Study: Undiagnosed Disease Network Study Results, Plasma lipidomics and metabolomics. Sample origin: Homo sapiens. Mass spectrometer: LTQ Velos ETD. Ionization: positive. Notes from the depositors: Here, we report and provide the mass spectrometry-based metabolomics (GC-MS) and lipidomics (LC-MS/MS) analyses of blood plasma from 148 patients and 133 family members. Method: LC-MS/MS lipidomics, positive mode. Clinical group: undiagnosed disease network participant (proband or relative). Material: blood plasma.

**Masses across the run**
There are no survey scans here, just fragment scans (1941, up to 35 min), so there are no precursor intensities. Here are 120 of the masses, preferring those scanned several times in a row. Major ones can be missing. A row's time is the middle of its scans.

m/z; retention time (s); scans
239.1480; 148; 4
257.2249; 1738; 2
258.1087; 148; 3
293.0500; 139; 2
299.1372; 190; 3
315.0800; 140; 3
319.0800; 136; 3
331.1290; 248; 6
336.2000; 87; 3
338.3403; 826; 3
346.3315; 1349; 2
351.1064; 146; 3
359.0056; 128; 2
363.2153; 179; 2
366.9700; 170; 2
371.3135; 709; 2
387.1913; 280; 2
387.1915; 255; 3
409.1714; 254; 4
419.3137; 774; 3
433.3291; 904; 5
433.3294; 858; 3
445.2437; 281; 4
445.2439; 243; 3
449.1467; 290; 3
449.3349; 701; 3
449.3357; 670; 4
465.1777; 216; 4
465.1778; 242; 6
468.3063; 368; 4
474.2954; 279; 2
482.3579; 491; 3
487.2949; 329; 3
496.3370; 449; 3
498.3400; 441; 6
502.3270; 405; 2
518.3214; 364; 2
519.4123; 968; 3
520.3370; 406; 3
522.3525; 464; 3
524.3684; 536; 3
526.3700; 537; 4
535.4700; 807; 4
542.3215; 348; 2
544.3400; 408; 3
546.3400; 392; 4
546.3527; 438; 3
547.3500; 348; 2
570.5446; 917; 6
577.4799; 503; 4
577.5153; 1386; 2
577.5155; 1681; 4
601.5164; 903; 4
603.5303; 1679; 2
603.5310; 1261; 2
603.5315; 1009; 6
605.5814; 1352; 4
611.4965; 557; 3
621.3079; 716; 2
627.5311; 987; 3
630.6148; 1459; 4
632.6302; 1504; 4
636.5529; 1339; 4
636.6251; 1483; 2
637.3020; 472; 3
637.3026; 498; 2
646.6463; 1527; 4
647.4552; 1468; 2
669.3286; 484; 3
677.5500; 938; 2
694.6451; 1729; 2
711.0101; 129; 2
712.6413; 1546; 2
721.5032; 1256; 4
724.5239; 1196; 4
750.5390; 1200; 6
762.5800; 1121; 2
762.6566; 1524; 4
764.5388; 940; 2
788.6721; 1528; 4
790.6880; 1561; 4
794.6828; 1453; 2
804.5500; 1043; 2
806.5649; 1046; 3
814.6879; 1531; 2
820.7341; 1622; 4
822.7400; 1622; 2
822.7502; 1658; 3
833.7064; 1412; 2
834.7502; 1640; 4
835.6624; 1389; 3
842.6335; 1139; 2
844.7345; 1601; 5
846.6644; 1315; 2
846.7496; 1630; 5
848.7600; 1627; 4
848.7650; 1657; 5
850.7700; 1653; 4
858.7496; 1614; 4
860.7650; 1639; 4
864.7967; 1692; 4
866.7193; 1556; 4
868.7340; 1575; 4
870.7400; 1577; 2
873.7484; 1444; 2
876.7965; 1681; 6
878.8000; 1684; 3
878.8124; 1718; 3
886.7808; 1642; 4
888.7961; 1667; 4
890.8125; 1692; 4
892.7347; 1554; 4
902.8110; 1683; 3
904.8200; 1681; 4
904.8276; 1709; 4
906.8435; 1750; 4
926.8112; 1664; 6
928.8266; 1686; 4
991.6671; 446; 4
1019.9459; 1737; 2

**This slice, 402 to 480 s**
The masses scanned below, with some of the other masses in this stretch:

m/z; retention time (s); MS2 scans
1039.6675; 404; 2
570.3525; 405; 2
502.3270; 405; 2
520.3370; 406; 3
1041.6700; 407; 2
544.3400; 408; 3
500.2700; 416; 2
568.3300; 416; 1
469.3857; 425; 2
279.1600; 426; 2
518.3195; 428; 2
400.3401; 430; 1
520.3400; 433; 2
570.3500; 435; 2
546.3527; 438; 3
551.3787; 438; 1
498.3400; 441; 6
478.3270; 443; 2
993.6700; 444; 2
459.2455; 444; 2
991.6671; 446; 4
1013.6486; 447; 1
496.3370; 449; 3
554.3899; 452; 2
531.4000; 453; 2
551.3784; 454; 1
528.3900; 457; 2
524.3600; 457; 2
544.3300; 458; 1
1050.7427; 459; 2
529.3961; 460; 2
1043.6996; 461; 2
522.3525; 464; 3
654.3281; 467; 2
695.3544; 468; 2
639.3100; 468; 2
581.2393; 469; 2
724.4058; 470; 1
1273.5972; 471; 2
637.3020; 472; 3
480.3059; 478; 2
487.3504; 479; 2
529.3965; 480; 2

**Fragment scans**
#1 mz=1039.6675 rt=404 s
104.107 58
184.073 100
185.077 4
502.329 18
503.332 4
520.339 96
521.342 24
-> Ion formula probably C52H101N2O14P2+. Class: Glycerophospholipids.
Annotated peaks:
- 104.107 C5H14NO+
- 184.073 C5H15NO4P+

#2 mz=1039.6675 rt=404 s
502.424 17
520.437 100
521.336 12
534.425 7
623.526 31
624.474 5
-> Ion formula probably C52H101N2O14P2+. A better scan would help confirm this. Much of the strong signal is not assigned to this ion.

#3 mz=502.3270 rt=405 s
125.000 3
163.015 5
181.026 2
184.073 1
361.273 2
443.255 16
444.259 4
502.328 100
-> Ion formula probably C26H49NO6P+.
Annotated peaks:
- 125.000 C2H6O4P+
- 163.015 C5H8O4P+
- 181.026 C5H10O5P+
- 184.073 C5H15NO4P+
- 361.273 C23H37O3+
- 443.255 C23H40O6P+ loss of C3H9N
- 502.328 C26H49NO6P+ (precursor)

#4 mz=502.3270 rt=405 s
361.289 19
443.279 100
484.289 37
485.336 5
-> Probably LPC O-18:4, C26H48NO6P, as [M+H]+. A better scan would help confirm this.
Annotated peaks:
- 443.279 C23H42NO5P+•

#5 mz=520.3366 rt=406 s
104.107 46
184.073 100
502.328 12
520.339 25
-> Lipid: LPC 18:2 (C26H50NO7P, [M+H]+). The chain is known only by its carbons and double bonds.
Annotated peaks:
- 104.107 C5H14NO+
- 184.073 C5H15NO4P+
- 502.328 C26H49NO6P+ loss of H2O
- 520.339 C26H51NO7P+ (precursor)

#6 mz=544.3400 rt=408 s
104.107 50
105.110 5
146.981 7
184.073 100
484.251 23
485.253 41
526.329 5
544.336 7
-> Ranked ion formulas (unconfirmed): C35H46NO4+, score 0.74. If C35H46NO4+: assigned ions: 526.329 C35H44NO3+, 104.107 C5H14NO+.

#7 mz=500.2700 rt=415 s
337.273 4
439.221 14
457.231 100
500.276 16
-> Tentatively the lipid LPE 18:2 (C23H44NO7P, [M+Na]+).
Annotated peaks:
- 337.273 C21H37O3+
- 439.221 C21H37NaO6P+ loss of C2H7NO
- 457.231 C21H39NaO7P+ loss of C2H5N
- 500.276 C23H44NNaO7P+ (precursor)

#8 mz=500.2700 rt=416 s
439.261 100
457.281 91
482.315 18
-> Composition C23H44NNaO7P+; not identified further. A better scan would help confirm this.

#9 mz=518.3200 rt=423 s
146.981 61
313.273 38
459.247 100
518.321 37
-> Tentatively the lipid LPC 16:0 (C24H50NO7P, [M+Na]+).
Annotated peaks:
- 146.981 C2H5NaO4P+
- 313.273 C19H37O3+
- 459.247 C21H41NaO7P+ loss of C3H9N
- 518.321 C24H50NNaO7P+ (precursor)

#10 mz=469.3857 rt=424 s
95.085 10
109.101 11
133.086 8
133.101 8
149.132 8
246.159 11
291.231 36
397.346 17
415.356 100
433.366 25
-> Ion C28H53O5+, likely [M+H]+ of C28H52O5; structure open.
Annotated peaks:
- 95.085 C7H11+
- 109.101 C8H13+
- 133.101 C10H13+
- 149.132 C11H17+
- 397.346 C28H45O+
- 415.356 C28H47O2+ loss of 3 H2O
- 433.366 C28H49O3+ loss of 2 H2O

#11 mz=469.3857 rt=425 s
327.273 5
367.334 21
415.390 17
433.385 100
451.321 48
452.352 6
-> Ion formula probably C28H53O5+. A better scan would help confirm this.

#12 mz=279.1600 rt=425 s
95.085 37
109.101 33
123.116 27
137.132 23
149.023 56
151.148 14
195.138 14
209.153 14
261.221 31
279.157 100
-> Ranked ion formulas (unconfirmed): C13H27O4S+, score 0.69. Top candidate: [M+H]+ of C13H26O4S. If C13H27O4S+: peaks explained: 209.153 C13H21O2+, 195.138 C12H19O2+, 151.148 C11H19+, 137.132 C10H17+, 123.116 C9H15+, 109.101 C8H13+, 95.085 C7H11+.

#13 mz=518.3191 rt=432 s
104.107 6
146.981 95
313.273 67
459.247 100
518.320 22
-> Tentatively the lipid LPC 16:0 (C24H50NO7P, [M+Na]+).
Annotated peaks:
- 104.107 C5H14NO+
- 146.981 C2H5NaO4P+
- 313.273 C19H37O3+
- 459.247 C21H41NaO7P+ loss of C3H9N
- 518.320 C24H50NNaO7P+ (precursor)

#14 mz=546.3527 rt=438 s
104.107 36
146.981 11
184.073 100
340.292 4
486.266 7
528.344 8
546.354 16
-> Probably LPC 20:3, C28H52NO7P, as [M+H]+.
Annotated peaks:
- 104.107 C5H14NO+
- 184.073 C5H15NO4P+
- 528.344 C28H51NO6P+ loss of H2O
- 546.354 C28H53NO7P+ (precursor)

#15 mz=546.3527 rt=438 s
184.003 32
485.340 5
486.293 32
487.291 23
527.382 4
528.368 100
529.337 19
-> Composition C28H53NO7P+; not identified further. A better scan would help confirm this. Much of the strong signal is not assigned to this ion.

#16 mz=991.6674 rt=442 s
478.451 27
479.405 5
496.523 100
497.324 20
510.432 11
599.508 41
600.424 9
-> Composition C48H101N2O14P2+; not identified further. A better scan would help confirm this.

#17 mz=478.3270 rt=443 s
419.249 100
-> Composition C24H49NO6P+; not identified further. A better scan would help confirm this.

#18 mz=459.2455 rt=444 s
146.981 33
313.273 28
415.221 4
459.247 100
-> [M+Na]+ of C21H41O7P; a weak lead is C=COP(=O)(O)OCC(O)COC(=O)CCCCCCCCCCCCCCC or something close to it. Class: Glycerophospholipids.
Annotated peaks:
- 146.981 C2H5NaO4P+
- 313.273 C19H37O3+
- 415.221 C19H37NaO6P+ loss of C2H4O
- 459.247 C21H41NaO7P+ (precursor)
Possible structures for C21H41O7P [M+Na]+ (probability):
- C=COP(=O)(O)OCC(O)COC(=O)CCCCCCCCCCCCCCC (0.25)
- CCCCCCCCCCCCCCCC(=O)OCC(O)COP1(=O)OCCO1 (in silico) (0.10)
- none of these (0.65)

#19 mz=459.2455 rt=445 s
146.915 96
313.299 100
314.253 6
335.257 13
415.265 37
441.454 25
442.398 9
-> Ion formula probably C21H41NaO7P+. A better scan would help confirm this.

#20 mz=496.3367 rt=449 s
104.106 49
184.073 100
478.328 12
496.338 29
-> lysophosphatidylcholine; LPC 16:0; C24H50NO7P; [M+H]+. Branching and the place of the chain on the backbone are not determined.
Annotated peaks:
- 104.106 C5H14NO+
- 184.073 C5H15NO4P+
- 478.328 C24H49NO6P+ loss of H2O
- 496.338 C24H51NO7P+ (precursor)

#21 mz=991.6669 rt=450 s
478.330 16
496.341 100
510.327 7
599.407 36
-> Appears at about the same time as scan 20, and together they fit one molecule, C24H50NO7P, as [M+H]+ there and [2M+H]+ here. That would make the ion C48H101N2O14P2+.
Annotated peaks:
- 478.330 C31H44NO3+
- 496.341 C31H46NO4+

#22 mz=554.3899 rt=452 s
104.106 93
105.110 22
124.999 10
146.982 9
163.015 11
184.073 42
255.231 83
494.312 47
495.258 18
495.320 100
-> Ion formula probably C26H57N3O7P+. A better scan would help confirm this.
Annotated peaks:
- 104.106 C5H14NO+
- 124.999 C2H6O4P+
- 163.015 C5H8O4P+
- 184.073 C5H15NO4P+
- 255.231 C16H31O2+

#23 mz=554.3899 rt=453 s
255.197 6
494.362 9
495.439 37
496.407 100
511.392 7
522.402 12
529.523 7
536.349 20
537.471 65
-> Ion formula probably C26H57N3O7P+. A better scan would help confirm this.

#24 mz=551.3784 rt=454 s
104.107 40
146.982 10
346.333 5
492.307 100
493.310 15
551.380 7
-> Neutral losses: C3H9N to 492.307. Fragments with one fitting formula: 104.107 C5H14NO+.

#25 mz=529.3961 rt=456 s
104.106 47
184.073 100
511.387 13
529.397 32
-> Ranked ion formulas (unconfirmed): C25H58N2O7P+, score 0.12. Neutral losses: H2O to 511.387. Fragments with one fitting formula: 104.106 C5H14NO+.

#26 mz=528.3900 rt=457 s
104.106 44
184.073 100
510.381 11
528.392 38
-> Neutral losses: H2O to 510.381. Fragments with one fitting formula: 104.106 C5H14NO+.

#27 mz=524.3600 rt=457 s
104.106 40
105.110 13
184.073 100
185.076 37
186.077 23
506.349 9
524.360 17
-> Ion formula probably C26H53NO7P+. What was isolated is the M+2 isotope of that ion.

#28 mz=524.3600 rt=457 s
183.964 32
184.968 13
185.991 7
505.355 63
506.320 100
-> Ion formula probably C26H53NO7P+. What was isolated is the M+2 isotope of that ion.

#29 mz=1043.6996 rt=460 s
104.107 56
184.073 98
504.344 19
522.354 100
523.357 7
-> Composition C52H105N2O14P2+; not identified further. Class: Glycerophospholipids.
Annotated peaks:
- 104.107 C5H14NO+
- 184.073 C5H15NO4P+
- 504.344 C26H51NO6P+

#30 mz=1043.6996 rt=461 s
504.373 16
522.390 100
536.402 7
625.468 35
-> Composition C52H105N2O14P2+; not identified further. A better scan would help confirm this. Much of the strong signal is not assigned to this ion.

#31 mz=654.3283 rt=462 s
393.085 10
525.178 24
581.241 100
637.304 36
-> Ion formula probably C33H54NO8P2+.
Annotated peaks:
- 393.085 C15H23O8P2+
- 525.178 C25H35O8P2+
- 581.241 C29H43O8P2+ loss of C4H11N
- 637.304 C33H51O8P2+ loss of NH3
Possible structures for C33H50O8P2 [M+NH4]+ (probability):
- CC(C)(C)c1ccc(OP2(=O)OCC3(CO2)COP(=O)(Oc2ccc(C(C)(C)C)cc2C(C)(C)C)OC3)c(C(C)(C)C)c1 (0.33)
- none of these (0.67)

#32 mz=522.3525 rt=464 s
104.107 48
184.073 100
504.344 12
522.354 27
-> Level 3: LPC 18:1 | C26H52NO7P | [M+H]+.
Annotated peaks:
- 104.107 C5H14NO+
- 184.073 C5H15NO4P+
- 504.344 C26H51NO6P+ loss of H2O
- 522.354 C26H53NO7P+ (precursor)

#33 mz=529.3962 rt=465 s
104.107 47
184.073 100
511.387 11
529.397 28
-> Ranked ion formulas (unconfirmed): C32H53N2O4+, score 0.81. Top candidate: [M+H]+ of C32H52N2O4. If C32H53N2O4+: fragments: 511.387 C32H51N2O3+, 104.107 C5H14NO+. Neutral losses: H2O to 511.387.

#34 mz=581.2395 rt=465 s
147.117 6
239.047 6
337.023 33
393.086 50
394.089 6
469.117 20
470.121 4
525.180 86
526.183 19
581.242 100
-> Ranked ion formulas (unconfirmed): C30H37N4O6S+, score 0.09. Neutral losses: C4H8 to 525.180. Fragments with one fitting formula: 147.117 C11H15+.

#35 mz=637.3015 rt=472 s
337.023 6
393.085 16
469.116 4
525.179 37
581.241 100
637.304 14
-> Ion formula probably C33H51O8P2+. Another ion of the same compound would help confirm this.
Annotated peaks:
- 337.023 C11H15O8P2+
- 393.085 C15H23O8P2+
- 469.116 C21H27O8P2+
- 525.179 C25H35O8P2+
- 581.241 C29H43O8P2+ loss of C4H8
- 637.304 C33H51O8P2+ (precursor)

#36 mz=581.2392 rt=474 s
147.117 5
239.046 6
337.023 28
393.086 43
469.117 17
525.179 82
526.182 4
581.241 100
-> Neutral losses: C4H8 to 525.179. Fragments with one fitting formula: 147.117 C11H15+.

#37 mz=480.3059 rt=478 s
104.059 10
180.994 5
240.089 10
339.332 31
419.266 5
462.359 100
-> Composition C23H47NO7P+; not identified further. A better scan would help confirm this.

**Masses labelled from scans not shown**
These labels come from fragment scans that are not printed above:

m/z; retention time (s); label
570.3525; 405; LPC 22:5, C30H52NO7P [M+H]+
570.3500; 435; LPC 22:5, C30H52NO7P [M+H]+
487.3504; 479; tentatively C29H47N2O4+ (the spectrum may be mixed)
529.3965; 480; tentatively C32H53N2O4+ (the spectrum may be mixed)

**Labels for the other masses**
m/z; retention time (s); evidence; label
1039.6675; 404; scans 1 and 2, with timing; probably [2M+H]+ of the molecule that gives 520.3370 (LPC 18:2)
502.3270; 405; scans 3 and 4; likely LPC O-18:4, C26H48NO6P [M+H]+
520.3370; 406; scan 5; LPC 18:2, C26H50NO7P [M+H]+
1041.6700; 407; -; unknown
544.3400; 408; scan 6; unknown
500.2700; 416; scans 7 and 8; tentatively LPE 18:2, C23H44NO7P [M+Na]+
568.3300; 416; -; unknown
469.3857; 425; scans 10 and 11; probably C28H52O5 [M+H]+
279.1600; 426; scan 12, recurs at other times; unknown (perhaps background, or a peak's tail)
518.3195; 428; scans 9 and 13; tentatively LPC 16:0, C24H50NO7P [M+Na]+
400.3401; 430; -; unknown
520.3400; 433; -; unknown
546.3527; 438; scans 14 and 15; likely LPC 20:3, C28H52NO7P [M+H]+
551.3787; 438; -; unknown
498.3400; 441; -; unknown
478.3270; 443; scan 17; probably C24H49NO6P+
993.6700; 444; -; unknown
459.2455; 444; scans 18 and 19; tentatively C=COP(=O)(O)OCC(O)COC(=O)CCCCCCCCCCCCCCC or an isomer, C21H41O7P [M+Na]+
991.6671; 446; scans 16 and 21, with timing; probably [2M+H]+ of the molecule that gives 496.3370 (LPC 16:0)
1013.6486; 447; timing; probably [2M+Na]+ of the molecule that gives 496.3370 (LPC 16:0)
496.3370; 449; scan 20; LPC 16:0, C24H50NO7P [M+H]+
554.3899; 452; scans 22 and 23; tentatively C26H57N3O7P+
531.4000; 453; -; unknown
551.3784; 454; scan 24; unknown
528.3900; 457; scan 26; unknown
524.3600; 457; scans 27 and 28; perhaps an isotope peak of C26H53NO7P+
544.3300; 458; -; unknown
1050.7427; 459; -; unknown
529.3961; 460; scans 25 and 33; unknown
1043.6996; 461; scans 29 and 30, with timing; probably [2M+H]+ of the molecule that gives 522.3525 (LPC 18:1)
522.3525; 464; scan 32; LPC 18:1, C26H52NO7P [M+H]+
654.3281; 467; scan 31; tentatively C33H54NO8P2+
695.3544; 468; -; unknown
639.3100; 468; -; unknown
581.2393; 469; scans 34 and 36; unknown
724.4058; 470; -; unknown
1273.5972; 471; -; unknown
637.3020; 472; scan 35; tentatively C33H51O8P2+
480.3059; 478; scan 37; probably C23H47NO7P+

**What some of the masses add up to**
- At 406 s, 2 masses probably come from one molecule, LPC 18:2 (C26H50NO7P): 520.3370 [M+H]+ and 1039.6675 [2M+H]+.
- At 449 s, 3 masses probably come from one molecule, LPC 16:0 (C24H50NO7P): 496.3370 [M+H]+, 991.6671 [2M+H]+ and 1013.6486 [2M+Na]+.
- At 464 s, 2 masses probably come from one molecule, LPC 18:1 (C26H52NO7P): 522.3525 [M+H]+ and 1043.6996 [2M+H]+.